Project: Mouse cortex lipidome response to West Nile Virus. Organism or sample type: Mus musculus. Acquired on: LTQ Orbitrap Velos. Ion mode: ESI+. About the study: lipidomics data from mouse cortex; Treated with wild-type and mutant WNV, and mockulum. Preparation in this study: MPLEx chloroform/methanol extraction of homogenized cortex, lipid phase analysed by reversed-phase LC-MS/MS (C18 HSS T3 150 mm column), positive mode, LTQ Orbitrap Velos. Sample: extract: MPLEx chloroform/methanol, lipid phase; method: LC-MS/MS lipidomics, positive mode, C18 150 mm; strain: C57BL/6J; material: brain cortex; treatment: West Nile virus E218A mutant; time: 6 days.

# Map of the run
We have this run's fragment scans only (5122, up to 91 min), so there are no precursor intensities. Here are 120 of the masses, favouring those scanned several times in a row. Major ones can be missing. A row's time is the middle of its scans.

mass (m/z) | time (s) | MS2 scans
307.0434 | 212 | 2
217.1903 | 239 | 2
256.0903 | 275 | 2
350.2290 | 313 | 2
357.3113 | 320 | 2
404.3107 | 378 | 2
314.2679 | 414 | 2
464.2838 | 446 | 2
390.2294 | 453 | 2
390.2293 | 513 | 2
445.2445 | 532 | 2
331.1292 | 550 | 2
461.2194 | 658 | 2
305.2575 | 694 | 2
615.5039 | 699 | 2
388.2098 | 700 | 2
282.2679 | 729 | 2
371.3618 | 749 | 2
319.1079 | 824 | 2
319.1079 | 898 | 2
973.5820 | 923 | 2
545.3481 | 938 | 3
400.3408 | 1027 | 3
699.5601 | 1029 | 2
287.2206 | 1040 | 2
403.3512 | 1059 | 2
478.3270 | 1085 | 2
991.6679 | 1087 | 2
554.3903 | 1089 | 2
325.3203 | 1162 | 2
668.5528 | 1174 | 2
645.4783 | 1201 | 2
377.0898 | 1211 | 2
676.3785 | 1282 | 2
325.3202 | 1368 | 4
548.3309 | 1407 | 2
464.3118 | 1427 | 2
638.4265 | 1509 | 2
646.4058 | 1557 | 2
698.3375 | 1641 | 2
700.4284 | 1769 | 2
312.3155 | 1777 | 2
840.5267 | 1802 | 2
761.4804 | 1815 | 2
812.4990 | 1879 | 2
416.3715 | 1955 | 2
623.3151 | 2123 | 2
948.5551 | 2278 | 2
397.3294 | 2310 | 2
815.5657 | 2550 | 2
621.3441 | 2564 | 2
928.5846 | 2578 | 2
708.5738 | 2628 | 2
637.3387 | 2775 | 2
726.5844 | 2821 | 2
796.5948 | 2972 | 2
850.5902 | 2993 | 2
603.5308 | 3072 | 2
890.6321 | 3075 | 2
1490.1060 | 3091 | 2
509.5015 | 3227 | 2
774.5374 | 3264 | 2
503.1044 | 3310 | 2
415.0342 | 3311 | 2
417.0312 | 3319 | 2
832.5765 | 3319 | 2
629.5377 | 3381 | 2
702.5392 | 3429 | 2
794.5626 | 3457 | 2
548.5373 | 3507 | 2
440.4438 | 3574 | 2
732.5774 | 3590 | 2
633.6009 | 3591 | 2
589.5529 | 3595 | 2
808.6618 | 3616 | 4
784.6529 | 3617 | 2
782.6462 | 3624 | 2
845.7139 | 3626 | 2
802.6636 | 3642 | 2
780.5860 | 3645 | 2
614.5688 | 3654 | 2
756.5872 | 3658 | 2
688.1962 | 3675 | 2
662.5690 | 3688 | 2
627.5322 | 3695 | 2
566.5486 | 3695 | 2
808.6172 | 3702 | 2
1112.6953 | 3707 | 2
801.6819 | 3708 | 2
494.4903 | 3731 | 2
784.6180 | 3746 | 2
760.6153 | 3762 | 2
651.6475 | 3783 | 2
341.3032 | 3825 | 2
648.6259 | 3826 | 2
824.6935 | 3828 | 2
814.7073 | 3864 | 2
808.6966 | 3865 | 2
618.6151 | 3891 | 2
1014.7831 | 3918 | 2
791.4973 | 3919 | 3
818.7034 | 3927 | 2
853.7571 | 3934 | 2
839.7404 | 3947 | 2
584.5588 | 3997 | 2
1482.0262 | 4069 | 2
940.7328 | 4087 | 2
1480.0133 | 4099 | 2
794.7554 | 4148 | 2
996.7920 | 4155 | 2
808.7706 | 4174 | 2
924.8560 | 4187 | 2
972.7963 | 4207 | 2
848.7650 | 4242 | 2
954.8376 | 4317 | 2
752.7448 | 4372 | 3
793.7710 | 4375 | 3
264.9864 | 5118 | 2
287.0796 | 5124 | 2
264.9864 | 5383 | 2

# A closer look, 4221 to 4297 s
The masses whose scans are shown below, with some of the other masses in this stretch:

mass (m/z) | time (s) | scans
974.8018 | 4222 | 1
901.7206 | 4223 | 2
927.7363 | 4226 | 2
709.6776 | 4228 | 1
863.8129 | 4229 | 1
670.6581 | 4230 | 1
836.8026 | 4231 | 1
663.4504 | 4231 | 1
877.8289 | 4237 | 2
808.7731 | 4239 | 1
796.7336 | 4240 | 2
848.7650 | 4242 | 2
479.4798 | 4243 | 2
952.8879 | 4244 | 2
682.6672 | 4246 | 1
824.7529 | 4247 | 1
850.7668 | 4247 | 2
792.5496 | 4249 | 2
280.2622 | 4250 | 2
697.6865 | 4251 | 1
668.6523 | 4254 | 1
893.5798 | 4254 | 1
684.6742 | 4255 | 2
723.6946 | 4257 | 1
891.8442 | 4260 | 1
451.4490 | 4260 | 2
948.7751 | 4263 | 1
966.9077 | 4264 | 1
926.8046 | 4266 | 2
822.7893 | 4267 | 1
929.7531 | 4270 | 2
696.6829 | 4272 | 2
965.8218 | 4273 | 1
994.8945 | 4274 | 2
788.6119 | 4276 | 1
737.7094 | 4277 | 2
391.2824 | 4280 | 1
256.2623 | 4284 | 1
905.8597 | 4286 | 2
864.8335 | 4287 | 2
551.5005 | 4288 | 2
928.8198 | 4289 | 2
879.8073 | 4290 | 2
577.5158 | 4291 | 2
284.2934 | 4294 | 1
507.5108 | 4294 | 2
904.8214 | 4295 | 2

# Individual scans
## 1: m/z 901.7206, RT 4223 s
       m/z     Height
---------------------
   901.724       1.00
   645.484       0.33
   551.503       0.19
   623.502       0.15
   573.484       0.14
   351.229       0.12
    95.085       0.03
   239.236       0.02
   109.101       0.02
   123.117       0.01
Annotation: Tentative composition C57H98NaO6+.
Assigned peaks: 95.085 C7H11+; 109.101 C8H13+; 239.236 C16H31O+; 351.229 C22H32NaO2+; 551.503 C35H67O4+; 573.484 C35H66NaO4+; 645.484 C41H66NaO4+; 901.724 C57H98NaO6+ (precursor)

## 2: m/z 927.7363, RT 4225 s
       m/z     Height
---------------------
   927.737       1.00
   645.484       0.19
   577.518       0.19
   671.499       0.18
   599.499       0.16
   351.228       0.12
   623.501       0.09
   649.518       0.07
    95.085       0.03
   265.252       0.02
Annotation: Tentative composition C59H100NaO6+.
Assigned peaks: 95.085 C7H11+; 265.252 C18H33O+; 351.228 C22H32NaO2+; 671.499 C43H68NaO4+; 927.737 C59H100NaO6+ (precursor)

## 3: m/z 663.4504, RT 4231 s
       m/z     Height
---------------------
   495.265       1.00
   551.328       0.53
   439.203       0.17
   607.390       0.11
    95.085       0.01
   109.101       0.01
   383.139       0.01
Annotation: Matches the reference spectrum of Tris(2,4-di-tert-butylphenyl)phosphate. Formula C42H63O4P, ion [M+H]+, structure CC(C)(C)c1ccc(OP(=O)(Oc2ccc(C(C)(C)C)cc2C(C)(C)C)Oc2ccc(C(C)(C)C)cc2C(C)(C)C)c(C(C)(C)C)c1.
Assigned peaks: 383.139 C22H24O4P+; 439.203 C26H32O4P+; 495.265 C30H40O4P+; 551.328 C34H48O4P+; 607.390 C38H56O4P+

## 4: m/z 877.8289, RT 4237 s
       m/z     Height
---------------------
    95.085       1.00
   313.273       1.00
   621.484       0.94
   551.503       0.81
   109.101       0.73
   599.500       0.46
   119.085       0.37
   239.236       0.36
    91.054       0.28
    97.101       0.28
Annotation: Tentative composition C55H109N2O5+. Another ion of the same compound would help confirm this. Confidence 0.54.
Assigned peaks: 91.054 C7H7+; 95.085 C7H11+; 97.101 C7H13+; 109.101 C8H13+; 119.085 C9H11+; 239.236 C16H31O+; 313.273 C19H37O3+; 551.503 C35H67O4+

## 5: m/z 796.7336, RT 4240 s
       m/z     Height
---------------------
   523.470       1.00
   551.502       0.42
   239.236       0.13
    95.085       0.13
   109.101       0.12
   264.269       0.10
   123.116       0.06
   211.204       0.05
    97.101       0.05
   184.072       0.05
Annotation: triacylglycerol; TG 46:0; C49H94O6; [M+NH4]+.
Assigned peaks: 95.085 C7H11+; 97.101 C7H13+; 109.101 C8H13+; 123.116 C9H15+; 239.236 C16H31O+; 264.269 C18H34N+; 523.470 C33H63O4+; 551.502 C35H67O4+

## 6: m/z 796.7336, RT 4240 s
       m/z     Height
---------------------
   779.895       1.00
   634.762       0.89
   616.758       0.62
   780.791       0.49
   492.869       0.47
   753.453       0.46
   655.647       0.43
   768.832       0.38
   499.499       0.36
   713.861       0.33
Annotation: Tentative composition C49H98NO6+.

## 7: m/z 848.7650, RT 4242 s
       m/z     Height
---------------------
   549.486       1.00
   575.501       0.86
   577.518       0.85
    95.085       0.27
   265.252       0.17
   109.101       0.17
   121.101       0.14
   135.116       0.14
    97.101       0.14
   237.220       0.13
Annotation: Level 3: TG 50:2 | C53H98O6 | [M+NH4]+.
Assigned peaks: 95.085 C7H11+; 97.101 C7H13+; 109.101 C8H13+; 121.101 C9H13+; 135.116 C10H15+; 237.220 C16H29O+; 265.252 C18H33O+; 549.486 C35H65O4+; 575.501 C37H67O4+; 577.518 C37H69O4+

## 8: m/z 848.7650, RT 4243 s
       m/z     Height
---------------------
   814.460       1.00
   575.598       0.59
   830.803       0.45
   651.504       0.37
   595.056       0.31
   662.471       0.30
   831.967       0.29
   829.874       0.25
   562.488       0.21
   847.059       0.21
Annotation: The ion is C53H102NO6+. This scan alone may not settle the call.

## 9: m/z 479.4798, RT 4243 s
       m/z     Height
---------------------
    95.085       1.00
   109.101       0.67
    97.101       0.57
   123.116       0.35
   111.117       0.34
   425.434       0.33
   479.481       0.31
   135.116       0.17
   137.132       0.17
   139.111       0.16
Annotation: Tentative composition C32H63O2+. Confidence 0.58.
Assigned peaks: 95.085 C7H11+; 97.101 C7H13+; 109.101 C8H13+; 111.117 C8H15+; 123.116 C9H15+; 135.116 C10H15+; 137.132 C10H17+; 139.111 C9H15O+; 425.434 C28H57O2+; 479.481 C32H63O2+ (precursor)

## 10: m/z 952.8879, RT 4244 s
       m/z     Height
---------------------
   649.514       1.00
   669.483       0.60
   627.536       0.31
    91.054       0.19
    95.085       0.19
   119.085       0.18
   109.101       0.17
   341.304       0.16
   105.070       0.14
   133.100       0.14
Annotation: By mass alone: 133.100 C10H13+, 119.085 C9H11+, 109.101 C8H13+, 105.070 C8H9+, 95.085 C7H11+, 91.054 C7H7+.

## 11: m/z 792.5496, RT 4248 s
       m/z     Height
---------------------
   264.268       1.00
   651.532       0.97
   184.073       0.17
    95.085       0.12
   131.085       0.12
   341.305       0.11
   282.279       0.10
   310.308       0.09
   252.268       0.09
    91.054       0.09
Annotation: The ion is C45H79NO8P+. Confidence 1.00. Class: Glycerophospholipids.
Assigned peaks: 91.054 C7H7+; 95.085 C7H11+; 131.085 C10H11+; 184.073 C5H15NO4P+; 252.268 C17H34N+; 264.268 C18H34N+; 282.279 C18H36NO+; 310.308 C20H40NO+; 341.305 C21H41O3+; 651.532 C43H71O4+

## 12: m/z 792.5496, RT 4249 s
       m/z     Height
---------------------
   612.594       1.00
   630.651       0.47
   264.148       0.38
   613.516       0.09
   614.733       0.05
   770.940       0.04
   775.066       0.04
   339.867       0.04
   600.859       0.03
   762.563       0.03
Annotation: The ion is C45H79NO8P+. This scan alone may not settle the call.

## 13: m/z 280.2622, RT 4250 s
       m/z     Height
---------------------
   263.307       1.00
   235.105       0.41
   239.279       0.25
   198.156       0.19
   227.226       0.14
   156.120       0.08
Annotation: Tentative composition C18H34NO+. Much of the strong signal is not assigned to this ion.

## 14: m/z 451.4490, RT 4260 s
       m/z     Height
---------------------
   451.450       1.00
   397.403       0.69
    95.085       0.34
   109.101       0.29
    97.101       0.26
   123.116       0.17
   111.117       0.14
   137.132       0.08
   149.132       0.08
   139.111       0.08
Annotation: Candidate ion formulas, none certain: C30H59O2+, score 0.89. Assuming C30H59O2+: assigned ions: 397.403 C26H53O2+, 149.132 C11H17+, 139.111 C9H15O+, 137.132 C10H17+, 123.116 C9H15+, 111.117 C8H15+, 109.101 C8H13+, 97.101 C7H13+, 95.085 C7H11+.

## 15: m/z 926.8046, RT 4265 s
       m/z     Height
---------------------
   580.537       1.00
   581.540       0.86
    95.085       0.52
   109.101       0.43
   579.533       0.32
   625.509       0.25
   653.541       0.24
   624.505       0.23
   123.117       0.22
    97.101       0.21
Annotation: The ion is C59H106NO6+. The selected precursor is its M+2 isotope peak. Confidence 0.91.

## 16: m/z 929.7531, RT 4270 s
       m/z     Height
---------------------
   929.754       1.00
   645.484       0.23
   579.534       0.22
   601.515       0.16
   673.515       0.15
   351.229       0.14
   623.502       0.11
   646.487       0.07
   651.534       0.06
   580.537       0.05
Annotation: Tentative composition C59H102NaO6+.
Assigned peaks: 351.229 C22H32NaO2+; 579.534 C37H71O4+; 645.484 C41H66NaO4+; 673.515 C43H70NaO4+; 929.754 C59H102NaO6+ (precursor)

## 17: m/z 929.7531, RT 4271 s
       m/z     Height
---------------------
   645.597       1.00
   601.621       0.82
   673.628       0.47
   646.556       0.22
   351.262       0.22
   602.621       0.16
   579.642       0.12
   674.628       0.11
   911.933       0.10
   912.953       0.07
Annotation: Tentative composition C59H102NaO6+.
Assigned peaks: 579.642 C40H83O+; 645.597 C46H77O+; 673.628 C48H81O+

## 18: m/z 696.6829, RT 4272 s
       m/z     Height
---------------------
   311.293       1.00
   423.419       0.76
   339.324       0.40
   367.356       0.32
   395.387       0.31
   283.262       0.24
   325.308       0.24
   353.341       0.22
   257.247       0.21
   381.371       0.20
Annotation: Likely formula C44H86O4 ([M+NH4]+, ion C44H90NO4+). Confidence 0.94.
Assigned peaks: 257.247 C16H33O2+; 283.262 C18H35O2+; 311.293 C20H39O2+; 325.308 C21H41O2+; 339.324 C22H43O2+; 353.341 C23H45O2+; 367.356 C24H47O2+; 381.371 C25H49O2+; 395.387 C26H51O2+; 423.419 C28H55O2+

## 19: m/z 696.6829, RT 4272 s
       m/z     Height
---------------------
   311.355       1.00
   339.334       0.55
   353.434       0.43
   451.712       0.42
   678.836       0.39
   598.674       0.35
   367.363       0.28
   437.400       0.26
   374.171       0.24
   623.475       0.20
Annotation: Tentative composition C44H90NO4+.

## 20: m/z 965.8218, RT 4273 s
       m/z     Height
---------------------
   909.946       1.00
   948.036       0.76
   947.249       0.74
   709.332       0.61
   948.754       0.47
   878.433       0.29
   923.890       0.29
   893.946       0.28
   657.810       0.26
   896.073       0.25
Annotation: Tentative composition C61H109N2O6+. Another ion of the same compound would help confirm this.

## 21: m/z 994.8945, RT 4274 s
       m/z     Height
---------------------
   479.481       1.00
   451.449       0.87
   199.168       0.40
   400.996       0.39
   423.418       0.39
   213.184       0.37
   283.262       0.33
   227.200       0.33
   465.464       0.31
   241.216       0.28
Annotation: Unassigned.

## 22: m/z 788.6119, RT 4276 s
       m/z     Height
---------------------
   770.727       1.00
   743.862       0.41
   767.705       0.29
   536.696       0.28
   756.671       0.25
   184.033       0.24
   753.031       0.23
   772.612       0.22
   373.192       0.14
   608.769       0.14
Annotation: Tentative composition C44H87NO8P+.

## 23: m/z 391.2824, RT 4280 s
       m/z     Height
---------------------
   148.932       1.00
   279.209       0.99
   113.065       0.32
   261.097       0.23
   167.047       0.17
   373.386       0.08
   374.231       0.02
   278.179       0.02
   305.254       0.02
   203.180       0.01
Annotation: Tentative composition C24H39O4+. Much of the strong signal is not assigned to this ion.

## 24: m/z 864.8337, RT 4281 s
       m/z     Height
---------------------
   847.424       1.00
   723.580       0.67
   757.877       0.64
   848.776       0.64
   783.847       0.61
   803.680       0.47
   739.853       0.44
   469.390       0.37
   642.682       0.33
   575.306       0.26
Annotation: Tentative composition C55H110NO5+. This scan alone may not settle the call.

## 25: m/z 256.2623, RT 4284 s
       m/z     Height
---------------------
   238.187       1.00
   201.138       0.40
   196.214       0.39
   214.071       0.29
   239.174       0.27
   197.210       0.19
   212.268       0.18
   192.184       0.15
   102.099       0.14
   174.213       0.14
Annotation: Tentative composition C16H34NO+.

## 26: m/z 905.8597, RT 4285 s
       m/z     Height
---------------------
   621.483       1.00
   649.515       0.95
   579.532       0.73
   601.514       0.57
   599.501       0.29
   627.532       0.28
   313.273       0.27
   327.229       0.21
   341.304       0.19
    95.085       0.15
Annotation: By mass alone: 95.085 C7H11+.

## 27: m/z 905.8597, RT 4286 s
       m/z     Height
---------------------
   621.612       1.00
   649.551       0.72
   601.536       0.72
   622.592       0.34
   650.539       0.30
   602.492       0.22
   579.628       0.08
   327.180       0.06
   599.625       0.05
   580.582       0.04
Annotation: Tentative composition C57H113N2O5+. Another ion of the same compound would help confirm this.

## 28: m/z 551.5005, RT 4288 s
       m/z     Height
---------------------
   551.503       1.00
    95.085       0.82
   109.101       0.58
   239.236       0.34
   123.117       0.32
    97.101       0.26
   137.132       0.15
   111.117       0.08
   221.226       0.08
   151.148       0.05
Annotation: The ion is C35H67O4+. Confidence 1.00.
Assigned peaks: 95.085 C7H11+; 97.101 C7H13+; 109.101 C8H13+; 111.117 C8H15+; 123.117 C9H15+; 137.132 C10H17+; 151.148 C11H19+; 221.226 C16H29+; 239.236 C16H31O+; 551.503 C35H67O4+ (precursor)

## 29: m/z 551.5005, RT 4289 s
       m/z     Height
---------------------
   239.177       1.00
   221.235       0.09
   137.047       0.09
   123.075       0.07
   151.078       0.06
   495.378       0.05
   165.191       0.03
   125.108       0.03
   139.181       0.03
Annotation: The ion is C35H67O4+. This scan alone may not settle the call.

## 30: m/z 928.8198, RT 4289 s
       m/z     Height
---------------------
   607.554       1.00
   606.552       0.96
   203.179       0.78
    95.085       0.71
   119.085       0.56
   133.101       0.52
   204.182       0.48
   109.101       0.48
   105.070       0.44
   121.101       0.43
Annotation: Tentative composition C59H108NO6+. The selected precursor is its M+2 isotope peak. Confidence 0.64.

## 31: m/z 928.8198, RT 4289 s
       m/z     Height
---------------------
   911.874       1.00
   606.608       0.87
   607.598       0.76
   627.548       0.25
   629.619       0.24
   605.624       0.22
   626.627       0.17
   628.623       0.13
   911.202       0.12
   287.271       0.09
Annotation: Tentative composition C59H108NO6+. The selected precursor is its M+2 isotope peak. Confidence 0.69.

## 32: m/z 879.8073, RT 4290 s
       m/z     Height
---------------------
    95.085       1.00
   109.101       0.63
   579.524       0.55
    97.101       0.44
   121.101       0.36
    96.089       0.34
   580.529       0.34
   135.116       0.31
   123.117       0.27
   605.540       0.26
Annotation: Tentative composition C54H107N2O6+. This scan alone may not settle the call. Confidence 0.75.
Assigned peaks: 95.085 C7H11+; 97.101 C7H13+; 109.101 C8H13+; 121.101 C9H13+; 123.117 C9H15+; 135.116 C10H15+; 580.529 C36H70NO4+

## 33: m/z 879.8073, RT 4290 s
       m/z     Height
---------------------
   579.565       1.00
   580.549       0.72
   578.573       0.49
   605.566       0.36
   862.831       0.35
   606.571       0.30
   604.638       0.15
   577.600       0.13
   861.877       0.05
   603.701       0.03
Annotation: Tentative composition C54H107N2O6+. This scan alone may not settle the call.

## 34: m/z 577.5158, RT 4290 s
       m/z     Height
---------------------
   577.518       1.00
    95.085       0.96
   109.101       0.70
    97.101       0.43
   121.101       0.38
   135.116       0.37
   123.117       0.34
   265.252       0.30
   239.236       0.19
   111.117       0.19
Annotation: The ion is C37H69O4+. Confidence 1.00. Class: Glycerolipids.
Assigned peaks: 95.085 C7H11+; 97.101 C7H13+; 109.101 C8H13+; 111.117 C8H15+; 121.101 C9H13+; 123.117 C9H15+; 135.116 C10H15+; 239.236 C16H31O+; 265.252 C18H33O+; 577.518 C37H69O4+ (precursor)

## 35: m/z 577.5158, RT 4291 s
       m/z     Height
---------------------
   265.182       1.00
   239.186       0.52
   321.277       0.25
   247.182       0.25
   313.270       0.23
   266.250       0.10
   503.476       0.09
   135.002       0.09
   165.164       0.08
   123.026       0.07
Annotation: The ion is C37H69O4+. This scan alone may not settle the call.

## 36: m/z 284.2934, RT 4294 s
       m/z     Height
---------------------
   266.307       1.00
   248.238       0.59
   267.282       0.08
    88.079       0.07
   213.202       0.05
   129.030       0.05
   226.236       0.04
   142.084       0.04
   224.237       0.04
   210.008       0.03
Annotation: Tentative composition C18H38NO+.

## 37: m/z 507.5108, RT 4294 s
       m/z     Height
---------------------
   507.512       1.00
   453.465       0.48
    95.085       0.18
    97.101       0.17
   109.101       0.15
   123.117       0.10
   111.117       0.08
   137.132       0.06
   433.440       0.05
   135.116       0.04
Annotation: Tentative composition C34H67O2+. Confidence 0.52.
Assigned peaks: 95.085 C7H11+; 97.101 C7H13+; 109.101 C8H13+; 111.117 C8H15+; 123.117 C9H15+; 135.116 C10H15+; 137.132 C10H17+; 433.440 C30H57O+; 453.465 C30H61O2+; 507.512 C34H67O2+ (precursor)

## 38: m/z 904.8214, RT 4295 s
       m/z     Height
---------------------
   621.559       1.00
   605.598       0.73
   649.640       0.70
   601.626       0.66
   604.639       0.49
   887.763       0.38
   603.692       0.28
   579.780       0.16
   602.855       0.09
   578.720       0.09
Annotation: Tentative composition C57H108NO6+. The selected precursor is its M+2 isotope peak.

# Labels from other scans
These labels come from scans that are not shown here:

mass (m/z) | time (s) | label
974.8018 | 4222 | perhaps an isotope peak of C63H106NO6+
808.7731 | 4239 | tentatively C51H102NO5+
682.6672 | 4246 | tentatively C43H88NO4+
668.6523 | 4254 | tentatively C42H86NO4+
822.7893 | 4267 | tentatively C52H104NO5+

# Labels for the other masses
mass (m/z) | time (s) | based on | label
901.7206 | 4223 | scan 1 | tentatively C57H98NaO6+
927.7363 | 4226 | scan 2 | tentatively C59H100NaO6+
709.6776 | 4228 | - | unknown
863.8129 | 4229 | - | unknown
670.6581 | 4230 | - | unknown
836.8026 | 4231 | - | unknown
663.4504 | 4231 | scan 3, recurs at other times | putatively Tris(2,4-di-tert-butylphenyl)phosphate, C42H63O4P [M+H]+, usually a lab contaminant (perhaps background, or a peak's tail)
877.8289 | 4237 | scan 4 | tentatively C55H109N2O5+
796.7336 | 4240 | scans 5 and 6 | TG 46:0, C49H94O6 [M+NH4]+
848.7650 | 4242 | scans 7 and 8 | TG 50:2, C53H98O6 [M+NH4]+
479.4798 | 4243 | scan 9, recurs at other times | tentatively C32H63O2+ (perhaps background, or a peak's tail)
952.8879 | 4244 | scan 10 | unknown
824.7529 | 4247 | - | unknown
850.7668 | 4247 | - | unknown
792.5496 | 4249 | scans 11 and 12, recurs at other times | C45H79NO8P+ (perhaps background, or a peak's tail)
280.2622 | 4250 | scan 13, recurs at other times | tentatively C18H34NO+ (the spectrum may be mixed) (perhaps background, or a peak's tail)
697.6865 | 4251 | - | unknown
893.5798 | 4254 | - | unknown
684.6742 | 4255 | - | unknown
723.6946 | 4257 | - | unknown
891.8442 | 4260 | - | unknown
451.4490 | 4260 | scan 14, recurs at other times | unknown (perhaps background, or a peak's tail)
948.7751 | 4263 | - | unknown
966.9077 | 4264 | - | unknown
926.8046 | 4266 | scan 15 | perhaps an isotope peak of C59H106NO6+
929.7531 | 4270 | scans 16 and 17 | tentatively C59H102NaO6+
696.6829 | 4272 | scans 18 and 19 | probably C44H86O4 [M+NH4]+
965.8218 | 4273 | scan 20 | tentatively C61H109N2O6+
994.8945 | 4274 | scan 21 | unknown
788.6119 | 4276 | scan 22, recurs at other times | tentatively C44H87NO8P+ (perhaps background, or a peak's tail)
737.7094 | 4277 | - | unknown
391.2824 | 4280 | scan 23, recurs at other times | tentatively C24H39O4+ (the spectrum may be mixed) (perhaps background, or a peak's tail)
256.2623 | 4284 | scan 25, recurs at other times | tentatively C16H34NO+ (perhaps background, or a peak's tail)
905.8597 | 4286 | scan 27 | tentatively C57H113N2O5+
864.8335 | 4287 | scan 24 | tentatively C55H110NO5+
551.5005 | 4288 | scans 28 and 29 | C35H67O4+
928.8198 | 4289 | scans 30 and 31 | perhaps an isotope peak of C59H108NO6+
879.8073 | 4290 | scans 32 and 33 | tentatively C54H107N2O6+
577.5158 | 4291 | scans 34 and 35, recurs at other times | C37H69O4+ (perhaps background, or a peak's tail)
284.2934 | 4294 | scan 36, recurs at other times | tentatively C18H38NO+ (perhaps background, or a peak's tail)
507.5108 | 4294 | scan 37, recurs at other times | tentatively C34H67O2+ (perhaps background, or a peak's tail)
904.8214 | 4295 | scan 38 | perhaps an isotope peak of C57H108NO6+